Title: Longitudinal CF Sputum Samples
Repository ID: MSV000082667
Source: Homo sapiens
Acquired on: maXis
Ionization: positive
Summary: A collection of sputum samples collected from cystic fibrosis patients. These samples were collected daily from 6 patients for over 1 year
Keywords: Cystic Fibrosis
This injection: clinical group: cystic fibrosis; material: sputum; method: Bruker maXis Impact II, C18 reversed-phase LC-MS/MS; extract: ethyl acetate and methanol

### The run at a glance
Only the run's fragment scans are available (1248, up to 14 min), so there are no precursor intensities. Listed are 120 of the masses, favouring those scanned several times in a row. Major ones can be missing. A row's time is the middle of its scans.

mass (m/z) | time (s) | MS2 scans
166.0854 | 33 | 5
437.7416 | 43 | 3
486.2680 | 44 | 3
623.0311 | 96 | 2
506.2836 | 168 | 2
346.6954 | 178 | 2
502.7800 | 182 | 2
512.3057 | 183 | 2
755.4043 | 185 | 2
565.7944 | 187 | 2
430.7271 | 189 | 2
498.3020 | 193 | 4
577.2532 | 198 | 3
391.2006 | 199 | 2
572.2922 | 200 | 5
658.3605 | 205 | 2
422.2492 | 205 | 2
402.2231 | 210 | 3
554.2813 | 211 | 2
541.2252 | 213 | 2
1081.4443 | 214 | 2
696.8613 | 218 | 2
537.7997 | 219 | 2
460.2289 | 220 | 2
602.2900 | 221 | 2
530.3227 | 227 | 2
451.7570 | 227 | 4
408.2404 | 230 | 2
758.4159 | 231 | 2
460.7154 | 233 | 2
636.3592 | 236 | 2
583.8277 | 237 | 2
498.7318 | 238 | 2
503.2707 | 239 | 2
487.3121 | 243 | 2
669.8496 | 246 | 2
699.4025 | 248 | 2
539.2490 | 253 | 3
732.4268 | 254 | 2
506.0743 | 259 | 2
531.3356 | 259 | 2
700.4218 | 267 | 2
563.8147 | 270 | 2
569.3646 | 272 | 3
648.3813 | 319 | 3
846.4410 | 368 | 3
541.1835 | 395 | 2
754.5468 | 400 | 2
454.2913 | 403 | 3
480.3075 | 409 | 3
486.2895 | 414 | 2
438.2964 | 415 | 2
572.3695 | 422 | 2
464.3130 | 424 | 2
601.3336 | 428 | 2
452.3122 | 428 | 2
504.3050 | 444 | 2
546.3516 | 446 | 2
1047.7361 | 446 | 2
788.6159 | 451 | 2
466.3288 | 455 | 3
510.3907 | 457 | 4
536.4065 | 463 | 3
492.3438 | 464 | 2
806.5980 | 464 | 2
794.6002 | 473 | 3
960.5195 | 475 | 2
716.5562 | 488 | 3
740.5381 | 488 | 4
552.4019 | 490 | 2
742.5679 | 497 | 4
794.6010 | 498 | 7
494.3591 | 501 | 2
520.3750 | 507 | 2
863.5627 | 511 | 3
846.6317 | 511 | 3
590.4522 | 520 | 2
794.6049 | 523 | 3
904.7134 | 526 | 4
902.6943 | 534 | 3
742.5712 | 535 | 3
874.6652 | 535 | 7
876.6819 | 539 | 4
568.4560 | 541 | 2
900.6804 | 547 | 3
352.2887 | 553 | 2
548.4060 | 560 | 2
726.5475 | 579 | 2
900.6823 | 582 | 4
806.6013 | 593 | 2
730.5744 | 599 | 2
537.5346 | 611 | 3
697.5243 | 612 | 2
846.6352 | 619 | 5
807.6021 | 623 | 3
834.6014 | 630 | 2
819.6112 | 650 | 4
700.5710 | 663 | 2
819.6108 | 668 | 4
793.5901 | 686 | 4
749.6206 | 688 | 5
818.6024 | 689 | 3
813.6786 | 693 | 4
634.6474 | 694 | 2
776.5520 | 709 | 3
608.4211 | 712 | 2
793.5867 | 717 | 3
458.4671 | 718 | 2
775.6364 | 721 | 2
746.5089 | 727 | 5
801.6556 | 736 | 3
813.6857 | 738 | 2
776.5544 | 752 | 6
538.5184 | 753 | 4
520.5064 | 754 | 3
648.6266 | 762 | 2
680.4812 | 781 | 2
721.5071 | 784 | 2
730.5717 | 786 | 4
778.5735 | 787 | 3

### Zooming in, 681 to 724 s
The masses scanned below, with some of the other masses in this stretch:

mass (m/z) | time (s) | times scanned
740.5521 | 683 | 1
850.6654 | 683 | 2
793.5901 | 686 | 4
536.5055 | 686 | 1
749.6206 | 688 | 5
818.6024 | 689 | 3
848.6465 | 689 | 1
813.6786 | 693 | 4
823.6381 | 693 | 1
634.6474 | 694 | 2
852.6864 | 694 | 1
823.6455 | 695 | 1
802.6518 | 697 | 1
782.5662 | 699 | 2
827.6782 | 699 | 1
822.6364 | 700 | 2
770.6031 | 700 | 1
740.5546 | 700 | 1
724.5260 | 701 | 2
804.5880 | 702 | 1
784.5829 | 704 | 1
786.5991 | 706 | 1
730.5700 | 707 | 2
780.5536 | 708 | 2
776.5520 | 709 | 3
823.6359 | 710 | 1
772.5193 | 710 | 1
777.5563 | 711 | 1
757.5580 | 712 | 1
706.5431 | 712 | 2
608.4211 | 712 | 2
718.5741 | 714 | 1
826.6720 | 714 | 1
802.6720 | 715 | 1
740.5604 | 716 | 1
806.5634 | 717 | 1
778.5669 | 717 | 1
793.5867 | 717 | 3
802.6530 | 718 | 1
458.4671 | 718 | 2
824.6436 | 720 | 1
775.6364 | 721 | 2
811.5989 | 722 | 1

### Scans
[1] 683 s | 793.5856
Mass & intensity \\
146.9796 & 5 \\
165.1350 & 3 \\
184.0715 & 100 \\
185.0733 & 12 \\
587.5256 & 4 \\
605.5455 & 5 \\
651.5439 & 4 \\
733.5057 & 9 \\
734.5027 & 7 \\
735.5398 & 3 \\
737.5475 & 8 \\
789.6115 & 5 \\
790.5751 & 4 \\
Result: Likely formula C45H81N2O7P ([M+H]+, ion C45H82N2O7P+). Confidence 0.75.
Assigned peaks:
m/z 734.5027 C42H73NO7P+ (loss of C3H9N)
m/z 737.5475 C43H78O7P+ (loss of C2H4N2)

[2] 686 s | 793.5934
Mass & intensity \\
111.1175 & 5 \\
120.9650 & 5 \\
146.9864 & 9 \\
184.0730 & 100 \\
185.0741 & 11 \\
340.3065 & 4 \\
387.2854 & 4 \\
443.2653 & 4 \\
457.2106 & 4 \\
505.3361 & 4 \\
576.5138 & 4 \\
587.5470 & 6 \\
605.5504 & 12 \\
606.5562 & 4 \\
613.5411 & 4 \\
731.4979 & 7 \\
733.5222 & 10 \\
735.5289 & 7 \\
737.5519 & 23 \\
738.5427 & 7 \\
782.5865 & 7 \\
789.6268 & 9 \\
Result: A weak lead: PC O-38:6, C46H82NO7P, [M+H]+. The selected precursor is its M+1 isotope peak. Confidence 0.68.

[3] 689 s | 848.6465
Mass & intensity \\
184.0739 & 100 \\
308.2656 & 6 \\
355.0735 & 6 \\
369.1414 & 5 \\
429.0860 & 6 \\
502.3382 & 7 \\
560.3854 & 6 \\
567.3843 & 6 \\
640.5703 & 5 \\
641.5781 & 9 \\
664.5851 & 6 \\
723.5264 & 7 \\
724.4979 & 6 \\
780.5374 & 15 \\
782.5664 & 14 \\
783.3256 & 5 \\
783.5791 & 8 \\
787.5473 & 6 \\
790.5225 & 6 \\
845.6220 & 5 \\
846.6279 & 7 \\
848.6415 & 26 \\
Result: ether phosphatidylcholine; PC O-42:6; C50H90NO7P; [M+H]+.
Assigned peaks:
m/z 369.1414 C18H26O6P+
m/z 560.3854 C33H55NO4P+
m/z 640.5703 C39H79NO3P+
m/z 723.5264 C42H76O7P+
m/z 848.6415 precursor

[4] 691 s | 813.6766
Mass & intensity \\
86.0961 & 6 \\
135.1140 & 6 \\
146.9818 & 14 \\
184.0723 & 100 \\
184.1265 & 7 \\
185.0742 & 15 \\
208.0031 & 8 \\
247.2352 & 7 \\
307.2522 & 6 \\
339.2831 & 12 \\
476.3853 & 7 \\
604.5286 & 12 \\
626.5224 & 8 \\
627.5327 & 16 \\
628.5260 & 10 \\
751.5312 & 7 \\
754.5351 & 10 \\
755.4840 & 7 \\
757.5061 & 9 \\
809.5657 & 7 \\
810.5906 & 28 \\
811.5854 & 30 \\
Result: Likely the lipid SM 42:2;O2 (C47H93N2O6P, [M+H]+). A better scan would help confirm this. Confidence 0.79.
Assigned peaks:
m/z 86.0961 C5H12N+
m/z 247.2352 C13H31N2O2+
m/z 476.3853 C26H55NO4P+
m/z 626.5224 C37H73NO4P+

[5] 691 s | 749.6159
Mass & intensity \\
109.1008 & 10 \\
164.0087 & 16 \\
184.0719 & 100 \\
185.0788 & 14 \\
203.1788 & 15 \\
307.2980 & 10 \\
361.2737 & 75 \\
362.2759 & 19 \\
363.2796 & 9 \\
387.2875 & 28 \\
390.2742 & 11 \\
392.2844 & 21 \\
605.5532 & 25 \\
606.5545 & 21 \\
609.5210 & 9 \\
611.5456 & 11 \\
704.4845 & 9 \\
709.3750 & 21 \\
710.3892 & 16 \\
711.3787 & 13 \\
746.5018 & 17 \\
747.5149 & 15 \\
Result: A weak lead: PC O-33:1, C41H82NO7P, [M+NH4]+. Confidence 0.58.
Assigned peaks:
m/z 109.1008 C8H13+
m/z 164.0087 C4H7NO4P+
m/z 185.0788 C9H13O4+
m/z 203.1788 C15H23+
m/z 307.2980 C21H39O+
m/z 606.5545 C35H77NO4P+
m/z 609.5210 C34H74O6P+

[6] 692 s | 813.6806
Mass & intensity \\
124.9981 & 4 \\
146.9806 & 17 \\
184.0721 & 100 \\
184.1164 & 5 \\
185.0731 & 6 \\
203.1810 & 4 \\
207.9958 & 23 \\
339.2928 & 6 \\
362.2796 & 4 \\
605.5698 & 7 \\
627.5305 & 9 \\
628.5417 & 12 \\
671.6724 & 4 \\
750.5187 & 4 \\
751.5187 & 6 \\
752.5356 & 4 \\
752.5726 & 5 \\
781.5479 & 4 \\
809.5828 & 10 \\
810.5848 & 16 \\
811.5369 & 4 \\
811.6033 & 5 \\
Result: Likely formula C47H93N2O6P ([M+H]+, ion C47H94N2O6P+). Confidence 0.87.
Assigned peaks:
m/z 605.5698 C35H78N2O3P+
m/z 628.5417 C37H75NO4P+
m/z 671.6724 C45H87N2O+

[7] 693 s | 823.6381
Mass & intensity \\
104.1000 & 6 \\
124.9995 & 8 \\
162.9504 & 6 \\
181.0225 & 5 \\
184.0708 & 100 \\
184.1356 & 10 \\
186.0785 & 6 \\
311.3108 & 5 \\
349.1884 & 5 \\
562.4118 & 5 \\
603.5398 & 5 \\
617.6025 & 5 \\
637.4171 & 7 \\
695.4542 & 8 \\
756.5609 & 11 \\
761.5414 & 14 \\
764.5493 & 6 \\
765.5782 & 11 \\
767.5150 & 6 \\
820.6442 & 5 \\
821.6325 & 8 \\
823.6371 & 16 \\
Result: Best ion formula, uncertain: C48H89NO7P+. The selected precursor is its M+1 isotope peak. Confidence 0.55.

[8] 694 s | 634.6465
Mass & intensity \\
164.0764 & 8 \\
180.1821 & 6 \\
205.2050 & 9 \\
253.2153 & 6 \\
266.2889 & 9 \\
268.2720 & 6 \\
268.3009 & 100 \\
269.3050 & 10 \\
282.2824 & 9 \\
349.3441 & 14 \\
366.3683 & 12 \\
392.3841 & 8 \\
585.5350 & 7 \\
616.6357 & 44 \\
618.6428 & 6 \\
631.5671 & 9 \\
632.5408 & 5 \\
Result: Ion formula C42H84NO2+; adduct and structure open. A better scan would help confirm this.

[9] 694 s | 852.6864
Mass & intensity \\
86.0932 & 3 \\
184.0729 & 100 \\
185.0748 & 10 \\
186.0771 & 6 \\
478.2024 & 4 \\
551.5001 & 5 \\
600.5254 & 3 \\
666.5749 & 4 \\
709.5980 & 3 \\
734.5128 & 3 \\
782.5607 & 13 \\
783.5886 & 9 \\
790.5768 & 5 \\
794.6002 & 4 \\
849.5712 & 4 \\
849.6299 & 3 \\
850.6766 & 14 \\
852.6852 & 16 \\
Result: Level 3: PC O-42:4 | C50H94NO7P | [M+H]+.
Assigned peaks:
m/z 551.5001 C35H67O4+
m/z 666.5749 C37H81NO6P+
m/z 852.6852 precursor

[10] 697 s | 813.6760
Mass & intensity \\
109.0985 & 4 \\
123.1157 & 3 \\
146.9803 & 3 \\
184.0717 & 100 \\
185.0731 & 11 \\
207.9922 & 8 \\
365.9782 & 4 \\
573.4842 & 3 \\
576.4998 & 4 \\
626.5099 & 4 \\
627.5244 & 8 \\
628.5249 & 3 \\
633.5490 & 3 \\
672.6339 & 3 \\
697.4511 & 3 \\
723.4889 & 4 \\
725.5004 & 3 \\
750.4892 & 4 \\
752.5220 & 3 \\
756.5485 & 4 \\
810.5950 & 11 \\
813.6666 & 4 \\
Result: Likely formula C47H93N2O6P ([M+H]+, ion C47H94N2O6P+). Confidence 0.72. Class: Sphingolipids. A better scan would help confirm this.

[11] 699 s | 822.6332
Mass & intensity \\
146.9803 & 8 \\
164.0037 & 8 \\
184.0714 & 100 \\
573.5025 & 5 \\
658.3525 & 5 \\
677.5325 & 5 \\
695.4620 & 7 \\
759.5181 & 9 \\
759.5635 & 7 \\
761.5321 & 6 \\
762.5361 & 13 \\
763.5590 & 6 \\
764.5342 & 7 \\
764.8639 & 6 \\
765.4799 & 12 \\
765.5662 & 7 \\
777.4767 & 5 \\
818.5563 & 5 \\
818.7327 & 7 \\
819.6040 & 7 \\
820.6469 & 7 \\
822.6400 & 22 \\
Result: Likely formula C48H88NO7P ([M+H]+, ion C48H89NO7P+). Confidence 0.87.
Assigned peaks:
m/z 759.5635 C46H80O6P+
m/z 763.5590 C45H80O7P+ (loss of C3H9N)
m/z 822.6400 precursor

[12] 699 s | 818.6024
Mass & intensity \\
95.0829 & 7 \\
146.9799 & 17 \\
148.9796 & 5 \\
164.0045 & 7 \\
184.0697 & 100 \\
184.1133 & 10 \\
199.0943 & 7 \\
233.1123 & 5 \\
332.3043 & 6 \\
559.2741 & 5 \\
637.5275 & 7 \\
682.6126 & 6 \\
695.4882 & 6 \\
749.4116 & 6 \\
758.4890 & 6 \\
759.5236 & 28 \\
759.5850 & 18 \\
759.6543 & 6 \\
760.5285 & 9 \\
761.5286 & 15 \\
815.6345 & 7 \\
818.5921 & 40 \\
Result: Best ion formula, uncertain: C48H85NO7P+.

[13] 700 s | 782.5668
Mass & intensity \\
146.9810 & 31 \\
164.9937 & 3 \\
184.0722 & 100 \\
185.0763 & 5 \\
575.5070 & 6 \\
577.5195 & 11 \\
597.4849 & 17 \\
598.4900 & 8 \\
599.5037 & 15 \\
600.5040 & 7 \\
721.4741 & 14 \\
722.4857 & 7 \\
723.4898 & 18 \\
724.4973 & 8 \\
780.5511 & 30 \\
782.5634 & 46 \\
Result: Best ion formula, uncertain: C44H81NO8P+. Confidence 0.70.
Assigned peaks:
m/z 600.5040 C35H71NO4P+
m/z 723.4898 C41H72O8P+ (loss of C3H9N)
m/z 782.5634 precursor

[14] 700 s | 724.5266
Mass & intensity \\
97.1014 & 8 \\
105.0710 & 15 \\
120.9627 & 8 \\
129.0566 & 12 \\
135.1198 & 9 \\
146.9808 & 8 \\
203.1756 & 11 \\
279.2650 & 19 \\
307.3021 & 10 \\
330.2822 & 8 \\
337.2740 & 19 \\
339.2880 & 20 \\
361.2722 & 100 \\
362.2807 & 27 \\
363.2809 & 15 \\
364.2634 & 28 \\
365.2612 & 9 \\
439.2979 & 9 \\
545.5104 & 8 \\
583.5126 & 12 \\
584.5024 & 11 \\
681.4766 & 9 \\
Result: Likely formula C41H74NO7P ([M+H]+, ion C41H75NO7P+). Confidence 0.99.
Assigned peaks:
m/z 97.1014 C7H13+
m/z 129.0566 C9H7N+•
m/z 279.2650 C19H35O+
m/z 339.2880 C21H39O3+
m/z 361.2722 C23H37O3+
m/z 364.2634 C25H34NO+
m/z 584.5024 C38H66NO3+
m/z 681.4766 C39H70O7P+ (loss of C2H5N)

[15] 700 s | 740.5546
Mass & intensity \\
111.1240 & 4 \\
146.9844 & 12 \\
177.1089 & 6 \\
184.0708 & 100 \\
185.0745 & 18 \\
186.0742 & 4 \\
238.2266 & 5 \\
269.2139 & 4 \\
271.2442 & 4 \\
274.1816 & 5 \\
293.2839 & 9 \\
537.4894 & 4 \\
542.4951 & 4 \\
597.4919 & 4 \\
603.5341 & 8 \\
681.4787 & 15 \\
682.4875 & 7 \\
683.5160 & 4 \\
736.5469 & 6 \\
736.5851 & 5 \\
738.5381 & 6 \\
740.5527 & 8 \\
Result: Likely the lipid LPC 34:4 (C42H78NO7P, [M+H]+). Confidence 0.82.
Assigned peaks:
m/z 146.9844 C4H4O4P+
m/z 293.2839 C20H37O+
m/z 603.5341 C39H71O4+
m/z 681.4787 C39H70O7P+ (loss of C3H9N)
m/z 740.5527 precursor

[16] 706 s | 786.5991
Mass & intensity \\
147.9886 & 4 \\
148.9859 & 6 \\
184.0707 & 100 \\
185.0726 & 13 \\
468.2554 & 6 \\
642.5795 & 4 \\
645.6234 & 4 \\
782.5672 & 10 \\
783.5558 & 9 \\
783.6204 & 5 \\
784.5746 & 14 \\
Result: Lipid: PC 36:2 (C44H84NO8P, [M+H]+).
Assigned peaks:
m/z 642.5795 C42H76NO3+

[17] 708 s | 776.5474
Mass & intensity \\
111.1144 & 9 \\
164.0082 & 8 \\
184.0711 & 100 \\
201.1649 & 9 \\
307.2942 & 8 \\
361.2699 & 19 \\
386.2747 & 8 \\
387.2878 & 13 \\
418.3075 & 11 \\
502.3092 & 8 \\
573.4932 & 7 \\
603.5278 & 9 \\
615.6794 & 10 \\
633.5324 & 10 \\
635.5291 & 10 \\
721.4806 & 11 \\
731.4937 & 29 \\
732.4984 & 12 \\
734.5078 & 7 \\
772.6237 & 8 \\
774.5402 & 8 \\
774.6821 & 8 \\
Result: Best ion formula, uncertain: C41H79NO10P+. A better scan would help confirm this. Confidence 0.64.
Assigned peaks:
m/z 361.2699 C23H37O3+
m/z 387.2878 C25H39O3+
m/z 502.3092 C22H49NO9P+
m/z 603.5278 C39H71O4+
m/z 633.5324 C40H74O3P+

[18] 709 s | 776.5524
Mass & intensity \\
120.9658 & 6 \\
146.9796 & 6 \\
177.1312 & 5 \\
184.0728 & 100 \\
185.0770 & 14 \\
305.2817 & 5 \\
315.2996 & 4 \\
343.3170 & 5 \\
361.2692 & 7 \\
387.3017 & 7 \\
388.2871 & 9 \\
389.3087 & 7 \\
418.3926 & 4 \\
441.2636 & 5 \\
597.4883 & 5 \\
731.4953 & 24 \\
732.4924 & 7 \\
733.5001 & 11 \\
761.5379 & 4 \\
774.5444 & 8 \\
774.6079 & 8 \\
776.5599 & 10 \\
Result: Best ion formula, uncertain: C45H79NO7P+. A better scan would help confirm this. Confidence 0.70.
Assigned peaks:
m/z 305.2817 C21H37O+
m/z 343.3170 C21H43O3+
m/z 361.2692 C23H37O3+
m/z 731.4953 C43H72O7P+ (loss of C2H7N)
m/z 732.4924 C42H71NO7P+ (loss of C3H8)
m/z 733.5001 C42H72NO7P+•
m/z 776.5599 precursor

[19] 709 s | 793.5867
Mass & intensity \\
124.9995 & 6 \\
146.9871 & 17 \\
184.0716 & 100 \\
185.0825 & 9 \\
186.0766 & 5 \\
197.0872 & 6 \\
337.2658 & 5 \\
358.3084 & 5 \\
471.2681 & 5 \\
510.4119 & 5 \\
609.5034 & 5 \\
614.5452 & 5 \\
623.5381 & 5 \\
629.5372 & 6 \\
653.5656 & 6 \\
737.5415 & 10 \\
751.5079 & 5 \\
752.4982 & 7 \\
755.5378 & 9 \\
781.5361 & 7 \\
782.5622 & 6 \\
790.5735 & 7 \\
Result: A weak lead: SM 40:5;O4, C45H83N2O8P, [M+H-H2O]+. Confidence 0.51.
Assigned peaks:
m/z 124.9995 C2H6O4P+
m/z 358.3084 C24H40NO+
m/z 614.5452 C40H72NO3+
m/z 737.5415 C43H78O7P+ (loss of C2H4N2)

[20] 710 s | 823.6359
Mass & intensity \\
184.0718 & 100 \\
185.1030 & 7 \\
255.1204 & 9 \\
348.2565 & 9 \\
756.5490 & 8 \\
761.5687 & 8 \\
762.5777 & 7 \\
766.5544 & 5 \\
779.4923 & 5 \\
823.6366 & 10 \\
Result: A weak lead: PC O-40:5, C48H88NO7P, [M+H]+. The selected precursor is its M+1 isotope peak. Confidence 0.58.

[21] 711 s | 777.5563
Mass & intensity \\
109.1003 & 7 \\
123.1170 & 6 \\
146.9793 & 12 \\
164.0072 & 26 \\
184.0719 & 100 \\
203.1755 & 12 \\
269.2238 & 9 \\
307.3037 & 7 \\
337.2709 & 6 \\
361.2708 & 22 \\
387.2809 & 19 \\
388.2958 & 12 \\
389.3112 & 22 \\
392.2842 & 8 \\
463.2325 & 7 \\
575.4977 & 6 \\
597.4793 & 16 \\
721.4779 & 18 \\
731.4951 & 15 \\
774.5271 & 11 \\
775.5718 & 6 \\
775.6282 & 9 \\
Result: Best ion formula, uncertain: C45H79NO7P+. The selected precursor is its M+1 isotope peak. Confidence 0.55.

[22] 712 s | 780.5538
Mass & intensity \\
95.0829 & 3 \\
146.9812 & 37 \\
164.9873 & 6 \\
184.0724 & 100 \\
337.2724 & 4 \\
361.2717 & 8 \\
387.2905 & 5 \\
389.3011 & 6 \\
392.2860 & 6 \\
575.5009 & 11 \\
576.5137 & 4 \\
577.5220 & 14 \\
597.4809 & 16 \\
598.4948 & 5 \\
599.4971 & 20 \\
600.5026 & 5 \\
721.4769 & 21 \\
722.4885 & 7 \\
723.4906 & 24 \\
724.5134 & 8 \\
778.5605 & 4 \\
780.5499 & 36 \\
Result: Best ion formula, uncertain: C42H80NNaO8P+. Confidence 0.62.
Assigned peaks:
m/z 146.9812 C2H5NaO4P+
m/z 337.2724 C21H37O3+
m/z 361.2717 C23H37O3+
m/z 577.5220 C40H67NO+•
m/z 721.4769 C39H71NaO8P+ (loss of C3H9N)
m/z 723.4906 C39H73NaO8P+ (loss of C3H7N)
m/z 780.5499 precursor

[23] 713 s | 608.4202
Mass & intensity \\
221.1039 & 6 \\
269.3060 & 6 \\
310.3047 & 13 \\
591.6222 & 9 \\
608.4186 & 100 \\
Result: Best ion formula, uncertain: C36H60NNaO3P+. Another ion of the same compound would help confirm this.

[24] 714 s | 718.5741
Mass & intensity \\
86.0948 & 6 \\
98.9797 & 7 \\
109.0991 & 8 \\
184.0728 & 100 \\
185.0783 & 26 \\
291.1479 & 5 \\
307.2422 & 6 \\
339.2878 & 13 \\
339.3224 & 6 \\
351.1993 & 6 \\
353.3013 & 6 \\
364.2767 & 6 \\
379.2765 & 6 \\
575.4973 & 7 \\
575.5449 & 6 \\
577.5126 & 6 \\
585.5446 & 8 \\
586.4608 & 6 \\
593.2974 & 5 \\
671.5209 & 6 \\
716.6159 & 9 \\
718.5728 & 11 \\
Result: [M+H]+ of PC O-32:1, C40H80NO7P (rule-based lipid annotation). Sum composition; the individual chains are not resolved.
Assigned peaks:
m/z 86.0948 C5H12N+
m/z 307.2422 C23H31+
m/z 339.2878 C21H39O3+
m/z 339.3224 C22H43O2+
m/z 353.3013 C22H41O3+
m/z 575.4973 C37H67O4+
m/z 575.5449 C35H76O3P+
m/z 577.5126 C37H69O4+
m/z 718.5728 precursor

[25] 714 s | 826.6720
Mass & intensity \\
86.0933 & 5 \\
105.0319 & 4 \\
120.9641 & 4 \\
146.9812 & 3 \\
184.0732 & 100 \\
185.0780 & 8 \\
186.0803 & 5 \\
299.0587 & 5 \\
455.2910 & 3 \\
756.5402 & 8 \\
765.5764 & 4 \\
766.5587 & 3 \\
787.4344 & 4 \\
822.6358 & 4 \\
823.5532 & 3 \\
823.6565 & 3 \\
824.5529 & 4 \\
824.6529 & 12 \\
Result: A weak lead: PC O-40:3, C48H92NO7P, [M+H]+. A better scan would help confirm this. Confidence 0.67.

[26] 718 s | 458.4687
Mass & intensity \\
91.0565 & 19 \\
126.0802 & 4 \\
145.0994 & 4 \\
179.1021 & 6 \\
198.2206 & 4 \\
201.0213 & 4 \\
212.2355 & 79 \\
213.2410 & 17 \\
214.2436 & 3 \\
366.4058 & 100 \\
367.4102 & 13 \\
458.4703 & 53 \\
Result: Likely benzyl-didodecyl-methylazanium, CCCCCCCCCCCC[N+](C)(CCCCCCCCCCCC)Cc1ccccc1 or a close isomer (C32H60N, [M]+). Confidence 0.76. Class: Benzene and substituted derivatives.
Assigned peaks:
m/z 145.0994 C11H13+
m/z 198.2206 C13H28N+
m/z 212.2355 C14H30N+
m/z 366.4058 C25H52N+ (loss of C7H8)
m/z 458.4703 precursor

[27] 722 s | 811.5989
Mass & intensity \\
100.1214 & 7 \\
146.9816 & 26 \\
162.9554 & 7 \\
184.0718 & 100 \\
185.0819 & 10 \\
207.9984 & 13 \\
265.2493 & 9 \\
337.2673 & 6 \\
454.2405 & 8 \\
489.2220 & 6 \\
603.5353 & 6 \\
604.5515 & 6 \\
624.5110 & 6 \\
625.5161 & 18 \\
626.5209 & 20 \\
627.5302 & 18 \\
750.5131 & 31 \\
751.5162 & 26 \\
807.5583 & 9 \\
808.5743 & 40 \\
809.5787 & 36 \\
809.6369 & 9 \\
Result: A weak lead: PC 38:4, C46H84NO8P, [M+H]+. The selected precursor is its M+1 isotope peak. Confidence 0.70.

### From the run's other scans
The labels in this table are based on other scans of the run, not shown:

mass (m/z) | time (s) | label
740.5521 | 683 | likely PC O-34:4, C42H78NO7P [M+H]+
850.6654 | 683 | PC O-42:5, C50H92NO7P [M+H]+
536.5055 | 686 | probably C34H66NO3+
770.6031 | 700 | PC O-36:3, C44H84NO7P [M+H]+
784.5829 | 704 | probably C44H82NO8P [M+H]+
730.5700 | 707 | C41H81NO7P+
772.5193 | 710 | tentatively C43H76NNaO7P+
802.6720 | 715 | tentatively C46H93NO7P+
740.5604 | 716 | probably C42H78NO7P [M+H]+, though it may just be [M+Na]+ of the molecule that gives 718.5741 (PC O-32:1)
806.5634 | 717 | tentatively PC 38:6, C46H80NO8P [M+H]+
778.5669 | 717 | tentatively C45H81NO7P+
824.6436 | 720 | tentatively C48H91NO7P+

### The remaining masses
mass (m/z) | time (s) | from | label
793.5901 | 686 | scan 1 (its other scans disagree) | probably C45H81N2O7P [M+H]+
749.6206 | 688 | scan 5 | tentatively PC O-33:1, C41H82NO7P [M+NH4]+
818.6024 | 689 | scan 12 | tentatively C48H85NO7P+
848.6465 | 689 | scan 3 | PC O-42:6, C50H90NO7P [M+H]+
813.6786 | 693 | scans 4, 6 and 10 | likely SM 42:2;O2, C47H93N2O6P [M+H]+
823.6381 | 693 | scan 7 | perhaps an isotope peak of C48H89NO7P+
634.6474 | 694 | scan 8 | probably C42H84NO2+
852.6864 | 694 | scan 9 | PC O-42:4, C50H94NO7P [M+H]+
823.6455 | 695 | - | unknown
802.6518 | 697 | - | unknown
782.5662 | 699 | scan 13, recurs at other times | tentatively C44H81NO8P+ (perhaps background, or a peak's tail)
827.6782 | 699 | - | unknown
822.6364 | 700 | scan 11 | probably C48H88NO7P [M+H]+
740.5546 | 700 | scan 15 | likely LPC 34:4, C42H78NO7P [M+H]+
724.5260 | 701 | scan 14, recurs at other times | probably C41H74NO7P [M+H]+ (perhaps background, or a peak's tail)
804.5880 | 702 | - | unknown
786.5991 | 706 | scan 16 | PC 36:2, C44H84NO8P [M+H]+
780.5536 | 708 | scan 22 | tentatively C42H80NNaO8P+
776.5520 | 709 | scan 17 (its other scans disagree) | tentatively C41H79NO10P+
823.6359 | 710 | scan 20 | perhaps an isotope peak of C48H89NO7P+
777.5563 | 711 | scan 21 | perhaps an isotope peak of C45H79NO7P+
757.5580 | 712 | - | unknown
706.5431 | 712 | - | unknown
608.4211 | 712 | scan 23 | tentatively C36H60NNaO3P+
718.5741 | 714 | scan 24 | PC O-32:1, C40H80NO7P [M+H]+
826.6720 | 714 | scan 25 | tentatively PC O-40:3, C48H92NO7P [M+H]+
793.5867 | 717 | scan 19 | tentatively SM 40:5;O4, C45H83N2O8P [M+H-H2O]+
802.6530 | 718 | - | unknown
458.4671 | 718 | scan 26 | likely benzyl-didodecyl-methylazanium or an isomer, C32H60N [M]+, usually a lab contaminant
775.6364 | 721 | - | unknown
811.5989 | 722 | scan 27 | perhaps an isotope peak of C46H85NO8P+